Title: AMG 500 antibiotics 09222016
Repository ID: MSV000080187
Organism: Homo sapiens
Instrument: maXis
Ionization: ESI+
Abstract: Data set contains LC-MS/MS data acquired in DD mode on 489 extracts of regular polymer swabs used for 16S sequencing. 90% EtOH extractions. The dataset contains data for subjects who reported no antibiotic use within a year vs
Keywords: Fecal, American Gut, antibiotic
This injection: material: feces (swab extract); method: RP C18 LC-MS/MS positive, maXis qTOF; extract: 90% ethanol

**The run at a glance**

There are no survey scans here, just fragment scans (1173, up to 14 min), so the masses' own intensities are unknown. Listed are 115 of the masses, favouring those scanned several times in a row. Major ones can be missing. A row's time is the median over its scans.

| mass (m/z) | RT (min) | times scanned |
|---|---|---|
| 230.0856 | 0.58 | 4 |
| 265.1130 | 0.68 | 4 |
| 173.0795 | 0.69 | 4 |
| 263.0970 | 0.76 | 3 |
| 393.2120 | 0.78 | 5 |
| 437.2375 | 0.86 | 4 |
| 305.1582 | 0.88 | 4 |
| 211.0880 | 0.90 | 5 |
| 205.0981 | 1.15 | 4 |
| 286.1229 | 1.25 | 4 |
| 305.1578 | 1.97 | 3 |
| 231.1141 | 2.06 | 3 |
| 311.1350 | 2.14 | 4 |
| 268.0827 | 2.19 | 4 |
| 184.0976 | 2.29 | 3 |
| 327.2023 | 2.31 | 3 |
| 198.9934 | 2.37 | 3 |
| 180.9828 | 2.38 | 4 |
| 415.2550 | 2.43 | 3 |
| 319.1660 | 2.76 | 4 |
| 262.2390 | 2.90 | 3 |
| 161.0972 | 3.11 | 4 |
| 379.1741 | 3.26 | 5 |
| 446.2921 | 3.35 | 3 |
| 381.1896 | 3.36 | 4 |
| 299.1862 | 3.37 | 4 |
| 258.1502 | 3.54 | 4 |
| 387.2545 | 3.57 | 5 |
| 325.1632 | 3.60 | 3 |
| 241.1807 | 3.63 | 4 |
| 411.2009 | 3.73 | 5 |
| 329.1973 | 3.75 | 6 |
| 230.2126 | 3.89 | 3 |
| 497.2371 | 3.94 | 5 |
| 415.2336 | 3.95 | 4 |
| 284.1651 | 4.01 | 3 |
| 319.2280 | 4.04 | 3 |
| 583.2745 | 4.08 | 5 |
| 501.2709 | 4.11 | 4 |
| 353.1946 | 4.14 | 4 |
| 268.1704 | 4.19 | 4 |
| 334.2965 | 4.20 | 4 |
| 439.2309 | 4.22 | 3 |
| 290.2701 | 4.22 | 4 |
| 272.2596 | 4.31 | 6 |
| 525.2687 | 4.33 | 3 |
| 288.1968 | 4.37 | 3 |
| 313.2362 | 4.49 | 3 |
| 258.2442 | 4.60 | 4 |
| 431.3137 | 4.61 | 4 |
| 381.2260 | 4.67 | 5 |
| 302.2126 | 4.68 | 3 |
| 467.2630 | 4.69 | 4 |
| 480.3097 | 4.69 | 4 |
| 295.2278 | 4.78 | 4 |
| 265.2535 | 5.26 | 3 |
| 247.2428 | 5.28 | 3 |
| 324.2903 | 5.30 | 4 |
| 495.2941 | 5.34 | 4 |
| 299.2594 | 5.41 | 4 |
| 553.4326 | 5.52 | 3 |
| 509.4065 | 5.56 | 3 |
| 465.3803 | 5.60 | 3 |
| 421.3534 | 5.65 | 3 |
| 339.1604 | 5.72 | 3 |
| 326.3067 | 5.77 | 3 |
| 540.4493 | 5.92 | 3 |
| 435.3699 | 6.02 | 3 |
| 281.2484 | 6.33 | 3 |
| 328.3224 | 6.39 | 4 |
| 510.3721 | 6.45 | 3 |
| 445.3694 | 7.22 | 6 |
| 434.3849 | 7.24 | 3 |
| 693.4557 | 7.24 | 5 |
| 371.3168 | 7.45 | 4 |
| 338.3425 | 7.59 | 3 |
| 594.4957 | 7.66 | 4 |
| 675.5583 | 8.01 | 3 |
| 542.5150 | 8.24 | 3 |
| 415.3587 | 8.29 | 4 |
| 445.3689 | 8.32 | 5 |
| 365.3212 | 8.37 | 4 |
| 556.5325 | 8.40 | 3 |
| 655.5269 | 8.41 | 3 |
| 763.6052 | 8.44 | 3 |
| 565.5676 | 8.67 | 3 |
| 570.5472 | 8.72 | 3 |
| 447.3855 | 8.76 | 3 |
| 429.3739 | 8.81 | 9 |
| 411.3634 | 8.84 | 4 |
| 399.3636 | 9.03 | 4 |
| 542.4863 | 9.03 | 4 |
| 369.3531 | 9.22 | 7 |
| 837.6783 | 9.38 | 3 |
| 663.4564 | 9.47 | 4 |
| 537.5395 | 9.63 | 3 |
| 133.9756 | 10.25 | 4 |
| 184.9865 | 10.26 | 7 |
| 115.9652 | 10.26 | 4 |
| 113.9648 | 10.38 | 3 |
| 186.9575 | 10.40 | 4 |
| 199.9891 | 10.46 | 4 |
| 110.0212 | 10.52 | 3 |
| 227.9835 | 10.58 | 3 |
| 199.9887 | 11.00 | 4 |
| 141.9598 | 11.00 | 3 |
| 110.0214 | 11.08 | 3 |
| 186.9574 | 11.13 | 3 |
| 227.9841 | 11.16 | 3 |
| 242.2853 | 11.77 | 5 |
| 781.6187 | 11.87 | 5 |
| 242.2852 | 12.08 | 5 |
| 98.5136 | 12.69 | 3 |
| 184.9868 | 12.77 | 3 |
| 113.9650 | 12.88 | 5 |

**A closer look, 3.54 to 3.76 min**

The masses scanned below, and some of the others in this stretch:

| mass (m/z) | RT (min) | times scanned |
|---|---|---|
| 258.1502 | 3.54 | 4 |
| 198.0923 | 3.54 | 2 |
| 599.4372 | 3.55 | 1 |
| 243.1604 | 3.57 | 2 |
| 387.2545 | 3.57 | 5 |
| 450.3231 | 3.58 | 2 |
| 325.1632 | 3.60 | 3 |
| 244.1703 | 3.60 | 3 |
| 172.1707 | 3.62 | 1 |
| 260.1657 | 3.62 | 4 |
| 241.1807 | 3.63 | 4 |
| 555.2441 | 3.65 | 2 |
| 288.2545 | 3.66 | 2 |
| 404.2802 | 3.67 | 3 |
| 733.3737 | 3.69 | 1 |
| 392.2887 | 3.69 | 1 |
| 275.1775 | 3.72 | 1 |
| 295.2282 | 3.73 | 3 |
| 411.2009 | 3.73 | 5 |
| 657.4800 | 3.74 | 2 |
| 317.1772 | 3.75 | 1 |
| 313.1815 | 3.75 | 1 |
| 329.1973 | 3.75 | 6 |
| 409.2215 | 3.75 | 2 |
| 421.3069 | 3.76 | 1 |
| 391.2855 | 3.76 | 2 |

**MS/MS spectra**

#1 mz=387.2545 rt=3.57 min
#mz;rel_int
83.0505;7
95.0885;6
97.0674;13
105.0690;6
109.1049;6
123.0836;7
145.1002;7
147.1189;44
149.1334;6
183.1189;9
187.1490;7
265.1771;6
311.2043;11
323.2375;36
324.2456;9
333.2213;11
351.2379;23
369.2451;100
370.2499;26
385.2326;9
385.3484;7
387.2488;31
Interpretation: Ion formula C24H35O4+; adduct and structure open. This scan alone may not settle the call.

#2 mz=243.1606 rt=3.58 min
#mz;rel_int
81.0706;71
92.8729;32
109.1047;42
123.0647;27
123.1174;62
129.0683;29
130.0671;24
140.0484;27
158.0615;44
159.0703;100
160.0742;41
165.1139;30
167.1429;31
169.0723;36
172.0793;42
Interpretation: Ion formula C13H23O4+; adduct and structure open. This scan alone may not settle the call.

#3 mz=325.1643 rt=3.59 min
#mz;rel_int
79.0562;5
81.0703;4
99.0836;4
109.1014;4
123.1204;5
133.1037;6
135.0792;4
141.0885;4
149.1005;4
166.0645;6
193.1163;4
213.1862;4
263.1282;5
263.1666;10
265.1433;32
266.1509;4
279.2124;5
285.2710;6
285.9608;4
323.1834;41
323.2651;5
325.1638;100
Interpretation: Ion formula probably C15H26NaO6+. This scan alone may not settle the call.

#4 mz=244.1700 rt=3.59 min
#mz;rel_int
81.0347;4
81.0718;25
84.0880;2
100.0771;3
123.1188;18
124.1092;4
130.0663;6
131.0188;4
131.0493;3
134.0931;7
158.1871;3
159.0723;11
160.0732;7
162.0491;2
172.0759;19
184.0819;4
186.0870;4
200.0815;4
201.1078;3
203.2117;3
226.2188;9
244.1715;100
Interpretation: Ion formula C16H22NO+; adduct and structure open. This scan alone may not settle the call.

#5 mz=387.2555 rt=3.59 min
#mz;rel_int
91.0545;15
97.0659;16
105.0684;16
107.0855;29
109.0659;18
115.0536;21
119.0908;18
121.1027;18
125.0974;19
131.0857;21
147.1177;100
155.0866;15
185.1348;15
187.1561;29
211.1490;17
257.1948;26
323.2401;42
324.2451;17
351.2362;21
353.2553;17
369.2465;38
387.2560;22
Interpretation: Ion formula C24H35O4+; adduct and structure open. This scan alone may not settle the call. (p = 0.92).
Annotated peaks:
91.0545 C7H7+
97.0659 C6H9O+
107.0855 C8H11+
109.0659 C7H9O+
121.1027 C9H13+
125.0974 C8H13O+
131.0857 C10H11+
147.1177 C11H15+
155.0866 C12H11+
211.1490 C16H19+
323.2401 C23H31O+ (CH2O2 + H2O lost)
369.2465 C24H33O3+ (H2O lost)
387.2560 precursor

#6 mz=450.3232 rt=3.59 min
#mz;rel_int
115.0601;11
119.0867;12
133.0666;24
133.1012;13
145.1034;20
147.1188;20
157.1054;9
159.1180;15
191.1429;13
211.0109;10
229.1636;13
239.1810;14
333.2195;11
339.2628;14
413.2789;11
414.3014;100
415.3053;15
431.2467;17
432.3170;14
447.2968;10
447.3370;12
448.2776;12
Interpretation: Ion formula C26H44NO5+; adduct and structure open.

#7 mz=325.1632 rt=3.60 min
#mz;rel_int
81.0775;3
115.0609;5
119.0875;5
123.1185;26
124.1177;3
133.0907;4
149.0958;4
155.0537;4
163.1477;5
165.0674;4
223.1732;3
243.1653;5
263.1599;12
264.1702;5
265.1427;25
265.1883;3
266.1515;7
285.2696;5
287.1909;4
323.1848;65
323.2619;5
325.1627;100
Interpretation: Ion formula probably C15H26NaO6+. This scan alone may not settle the call.

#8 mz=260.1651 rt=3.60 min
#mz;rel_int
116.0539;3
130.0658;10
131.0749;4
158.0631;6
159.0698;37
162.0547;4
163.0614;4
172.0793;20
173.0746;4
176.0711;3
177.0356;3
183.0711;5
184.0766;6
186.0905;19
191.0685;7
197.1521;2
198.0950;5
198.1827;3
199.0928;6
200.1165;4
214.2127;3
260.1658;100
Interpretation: Likely formula C16H21NO2 ([M+H]+, ion C16H22NO2+).

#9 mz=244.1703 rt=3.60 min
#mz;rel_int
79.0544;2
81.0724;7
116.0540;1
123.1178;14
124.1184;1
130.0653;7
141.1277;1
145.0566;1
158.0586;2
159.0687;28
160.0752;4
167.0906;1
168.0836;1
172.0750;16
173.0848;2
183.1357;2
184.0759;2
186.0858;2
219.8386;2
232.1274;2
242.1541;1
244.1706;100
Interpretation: [M+H]+ of C16H21NO: HHQ, CCCCCCCc1cc(=O)c2ccccc2[nH]1. (p = 0.93). Likely class: Quinolines and derivatives. This scan alone may not settle the call.
Annotated peaks:
79.0544 C6H7+
123.1178 C9H15+
130.0653 C9H8N+
159.0687 C10H9NO+•
244.1706 precursor
Candidates for C16H21NO [M+H]+, with the chance of each:
HHQ, CCCCCCCc1cc(=O)c2ccccc2[nH]1, p=93%
something else, p=7%

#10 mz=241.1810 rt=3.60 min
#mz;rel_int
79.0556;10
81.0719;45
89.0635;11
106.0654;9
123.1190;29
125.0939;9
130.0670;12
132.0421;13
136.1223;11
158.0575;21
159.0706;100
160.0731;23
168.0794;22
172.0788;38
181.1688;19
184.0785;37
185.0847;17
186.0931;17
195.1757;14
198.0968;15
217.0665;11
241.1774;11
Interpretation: Ion formula probably C14H25O3+. This scan alone may not settle the call. Some main peaks are unassigned, so the spectrum may be mixed.

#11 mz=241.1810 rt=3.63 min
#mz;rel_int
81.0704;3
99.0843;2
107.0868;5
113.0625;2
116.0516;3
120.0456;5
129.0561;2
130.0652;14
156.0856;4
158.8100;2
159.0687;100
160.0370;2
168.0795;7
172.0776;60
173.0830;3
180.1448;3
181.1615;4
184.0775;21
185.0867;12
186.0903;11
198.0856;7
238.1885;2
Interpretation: Ion formula probably C14H25O3+. This scan alone may not settle the call. Some main peaks are unassigned, so the spectrum may be mixed.

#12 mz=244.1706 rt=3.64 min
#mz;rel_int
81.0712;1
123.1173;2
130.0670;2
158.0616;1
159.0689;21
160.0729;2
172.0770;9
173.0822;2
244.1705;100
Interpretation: [M+H]+ of C16H21NO: HHQ, CCCCCCCc1cc(=O)c2ccccc2[nH]1. (p = 0.99).
Annotated peaks:
81.0712 C6H9+
123.1173 C9H15+
130.0670 C9H8N+
158.0616 C10H8NO+ (C6H14 lost)
159.0689 C10H9NO+•
172.0770 C11H10NO+ (C5H12 lost)
244.1705 precursor
Candidates for C16H21NO [M+H]+, with the chance of each:
HHQ, CCCCCCCc1cc(=O)c2ccccc2[nH]1, p=99%
something else, p=1%

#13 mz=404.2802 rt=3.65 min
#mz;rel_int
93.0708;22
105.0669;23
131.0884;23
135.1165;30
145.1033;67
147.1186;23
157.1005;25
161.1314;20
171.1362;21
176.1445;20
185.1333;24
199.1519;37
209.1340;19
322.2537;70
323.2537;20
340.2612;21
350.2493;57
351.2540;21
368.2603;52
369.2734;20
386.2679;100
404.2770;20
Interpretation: Ion formula probably C24H38NO4+.

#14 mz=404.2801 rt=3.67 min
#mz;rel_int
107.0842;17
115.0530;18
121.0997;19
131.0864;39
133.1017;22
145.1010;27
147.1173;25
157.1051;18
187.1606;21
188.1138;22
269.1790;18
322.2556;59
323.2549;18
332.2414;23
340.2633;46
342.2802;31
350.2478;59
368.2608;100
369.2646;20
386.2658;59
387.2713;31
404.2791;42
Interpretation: Ion formula C24H38NO4+; adduct and structure open. (p = 1.00).
Annotated peaks:
131.0864 C10H11+
133.1017 C10H13+
147.1173 C11H15+
269.1790 C18H23NO+•
322.2556 C23H32N+
342.2802 C23H36NO+ (CH2O3 lost)
350.2478 C21H34O4+•
368.2608 C24H34NO2+ (2 H2O lost)
404.2791 precursor

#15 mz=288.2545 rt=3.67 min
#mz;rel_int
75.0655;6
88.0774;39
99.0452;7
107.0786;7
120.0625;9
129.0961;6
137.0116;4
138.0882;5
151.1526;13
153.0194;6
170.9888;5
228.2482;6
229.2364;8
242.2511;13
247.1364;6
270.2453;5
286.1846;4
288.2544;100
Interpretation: Likely formula C16H33NO3 ([M+H]+, ion C16H34NO3+).

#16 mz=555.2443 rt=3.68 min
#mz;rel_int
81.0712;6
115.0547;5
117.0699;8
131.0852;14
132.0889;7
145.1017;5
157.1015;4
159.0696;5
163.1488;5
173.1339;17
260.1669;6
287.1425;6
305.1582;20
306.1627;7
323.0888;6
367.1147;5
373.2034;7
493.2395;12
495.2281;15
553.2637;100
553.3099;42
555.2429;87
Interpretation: By mass alone: 173.1339 C13H17+, 145.1017 C11H13+.

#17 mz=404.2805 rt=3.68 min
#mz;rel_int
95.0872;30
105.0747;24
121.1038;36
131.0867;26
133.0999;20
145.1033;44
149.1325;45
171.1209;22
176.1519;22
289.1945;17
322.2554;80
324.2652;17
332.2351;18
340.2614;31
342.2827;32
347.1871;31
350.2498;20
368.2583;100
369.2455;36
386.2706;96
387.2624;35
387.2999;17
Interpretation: Likely formula C24H37NO4 ([M+H]+, ion C24H38NO4+).

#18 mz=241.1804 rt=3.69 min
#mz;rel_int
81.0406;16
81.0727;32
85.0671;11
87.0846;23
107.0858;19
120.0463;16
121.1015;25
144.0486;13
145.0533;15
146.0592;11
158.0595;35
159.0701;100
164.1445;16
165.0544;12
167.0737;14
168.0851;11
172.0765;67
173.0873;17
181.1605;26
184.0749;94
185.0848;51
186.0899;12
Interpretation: Neutral losses: C2H4O2 to 181.1605. By mass alone: 164.1445 C11H18N+, 121.1015 C9H13+, 107.0858 C8H11+.

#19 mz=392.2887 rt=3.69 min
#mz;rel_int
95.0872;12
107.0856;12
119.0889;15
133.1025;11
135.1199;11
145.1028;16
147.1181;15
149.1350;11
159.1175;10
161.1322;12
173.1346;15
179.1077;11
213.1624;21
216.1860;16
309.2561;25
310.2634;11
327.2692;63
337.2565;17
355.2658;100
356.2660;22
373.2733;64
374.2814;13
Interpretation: [M+H]+ of C24H38O4; a weak lead is 12-Ketolithocholic acid, CC(CCC(=O)O)C1CCC2C3CCC4CC(O)CCC4(C)C3CC(=O)C12C or something close to it. What was isolated is the M+1 isotope of that ion. (p = 0.70)

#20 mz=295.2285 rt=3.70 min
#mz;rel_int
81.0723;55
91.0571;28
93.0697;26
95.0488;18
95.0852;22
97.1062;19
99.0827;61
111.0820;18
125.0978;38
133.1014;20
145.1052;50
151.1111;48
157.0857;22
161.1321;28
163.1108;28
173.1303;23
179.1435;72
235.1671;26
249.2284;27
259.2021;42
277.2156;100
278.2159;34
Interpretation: Ion formula C18H31O3+; adduct and structure open. Some main peaks are unassigned, so the spectrum may be mixed.

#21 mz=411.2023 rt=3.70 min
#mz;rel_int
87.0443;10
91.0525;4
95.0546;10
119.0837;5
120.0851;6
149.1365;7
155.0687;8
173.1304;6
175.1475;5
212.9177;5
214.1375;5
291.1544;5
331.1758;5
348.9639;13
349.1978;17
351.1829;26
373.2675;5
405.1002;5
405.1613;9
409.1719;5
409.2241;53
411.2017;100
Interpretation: Neutral losses: C2H4O2 to 351.1829. By mass alone: 87.0443 C4H7O2+.

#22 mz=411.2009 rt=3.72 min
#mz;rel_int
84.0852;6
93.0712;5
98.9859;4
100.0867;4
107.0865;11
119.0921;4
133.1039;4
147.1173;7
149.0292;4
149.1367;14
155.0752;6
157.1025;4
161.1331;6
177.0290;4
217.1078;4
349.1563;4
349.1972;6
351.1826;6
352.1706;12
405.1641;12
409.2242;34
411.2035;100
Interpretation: Ion formula probably C19H32NaO8+. This scan alone may not settle the call.

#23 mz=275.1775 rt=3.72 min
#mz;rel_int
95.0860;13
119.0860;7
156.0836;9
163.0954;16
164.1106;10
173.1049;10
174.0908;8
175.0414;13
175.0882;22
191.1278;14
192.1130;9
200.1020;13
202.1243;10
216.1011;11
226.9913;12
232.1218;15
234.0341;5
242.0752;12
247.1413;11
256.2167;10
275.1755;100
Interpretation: By mass alone: 119.0860 C9H11+, 95.0860 C7H11+.

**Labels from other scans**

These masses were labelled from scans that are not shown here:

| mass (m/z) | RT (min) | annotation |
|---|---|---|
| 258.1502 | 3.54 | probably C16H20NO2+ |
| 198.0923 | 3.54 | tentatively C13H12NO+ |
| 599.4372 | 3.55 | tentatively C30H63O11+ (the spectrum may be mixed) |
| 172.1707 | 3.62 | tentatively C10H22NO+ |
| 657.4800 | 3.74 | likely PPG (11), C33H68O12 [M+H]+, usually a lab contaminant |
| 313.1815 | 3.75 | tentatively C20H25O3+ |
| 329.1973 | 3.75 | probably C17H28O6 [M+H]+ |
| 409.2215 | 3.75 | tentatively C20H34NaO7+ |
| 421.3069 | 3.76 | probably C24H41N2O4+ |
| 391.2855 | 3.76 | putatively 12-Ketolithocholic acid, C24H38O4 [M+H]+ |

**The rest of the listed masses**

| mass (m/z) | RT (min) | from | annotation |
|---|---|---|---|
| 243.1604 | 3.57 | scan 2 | probably C13H23O4+ |
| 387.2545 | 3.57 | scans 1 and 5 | probably C24H35O4+ |
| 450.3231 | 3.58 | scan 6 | probably C26H44NO5+ |
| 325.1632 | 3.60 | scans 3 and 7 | tentatively C15H26NaO6+ |
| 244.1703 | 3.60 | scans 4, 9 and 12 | likely HHQ, C16H21NO [M+H]+ |
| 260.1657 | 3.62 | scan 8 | probably C16H21NO2 [M+H]+ |
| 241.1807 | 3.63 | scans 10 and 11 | tentatively C14H25O3+ (the spectrum may be mixed) |
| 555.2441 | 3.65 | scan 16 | unknown |
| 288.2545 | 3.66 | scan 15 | probably C16H33NO3 [M+H]+ |
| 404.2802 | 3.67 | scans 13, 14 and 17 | probably C24H37NO4 [M+H]+ |
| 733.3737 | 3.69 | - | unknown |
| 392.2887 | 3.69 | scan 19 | perhaps an isotope peak of C24H39O4+ |
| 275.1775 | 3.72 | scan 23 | unknown |
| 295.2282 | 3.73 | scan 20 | probably C18H31O3+ (the spectrum may be mixed) |
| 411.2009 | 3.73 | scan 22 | tentatively C19H32NaO8+ |
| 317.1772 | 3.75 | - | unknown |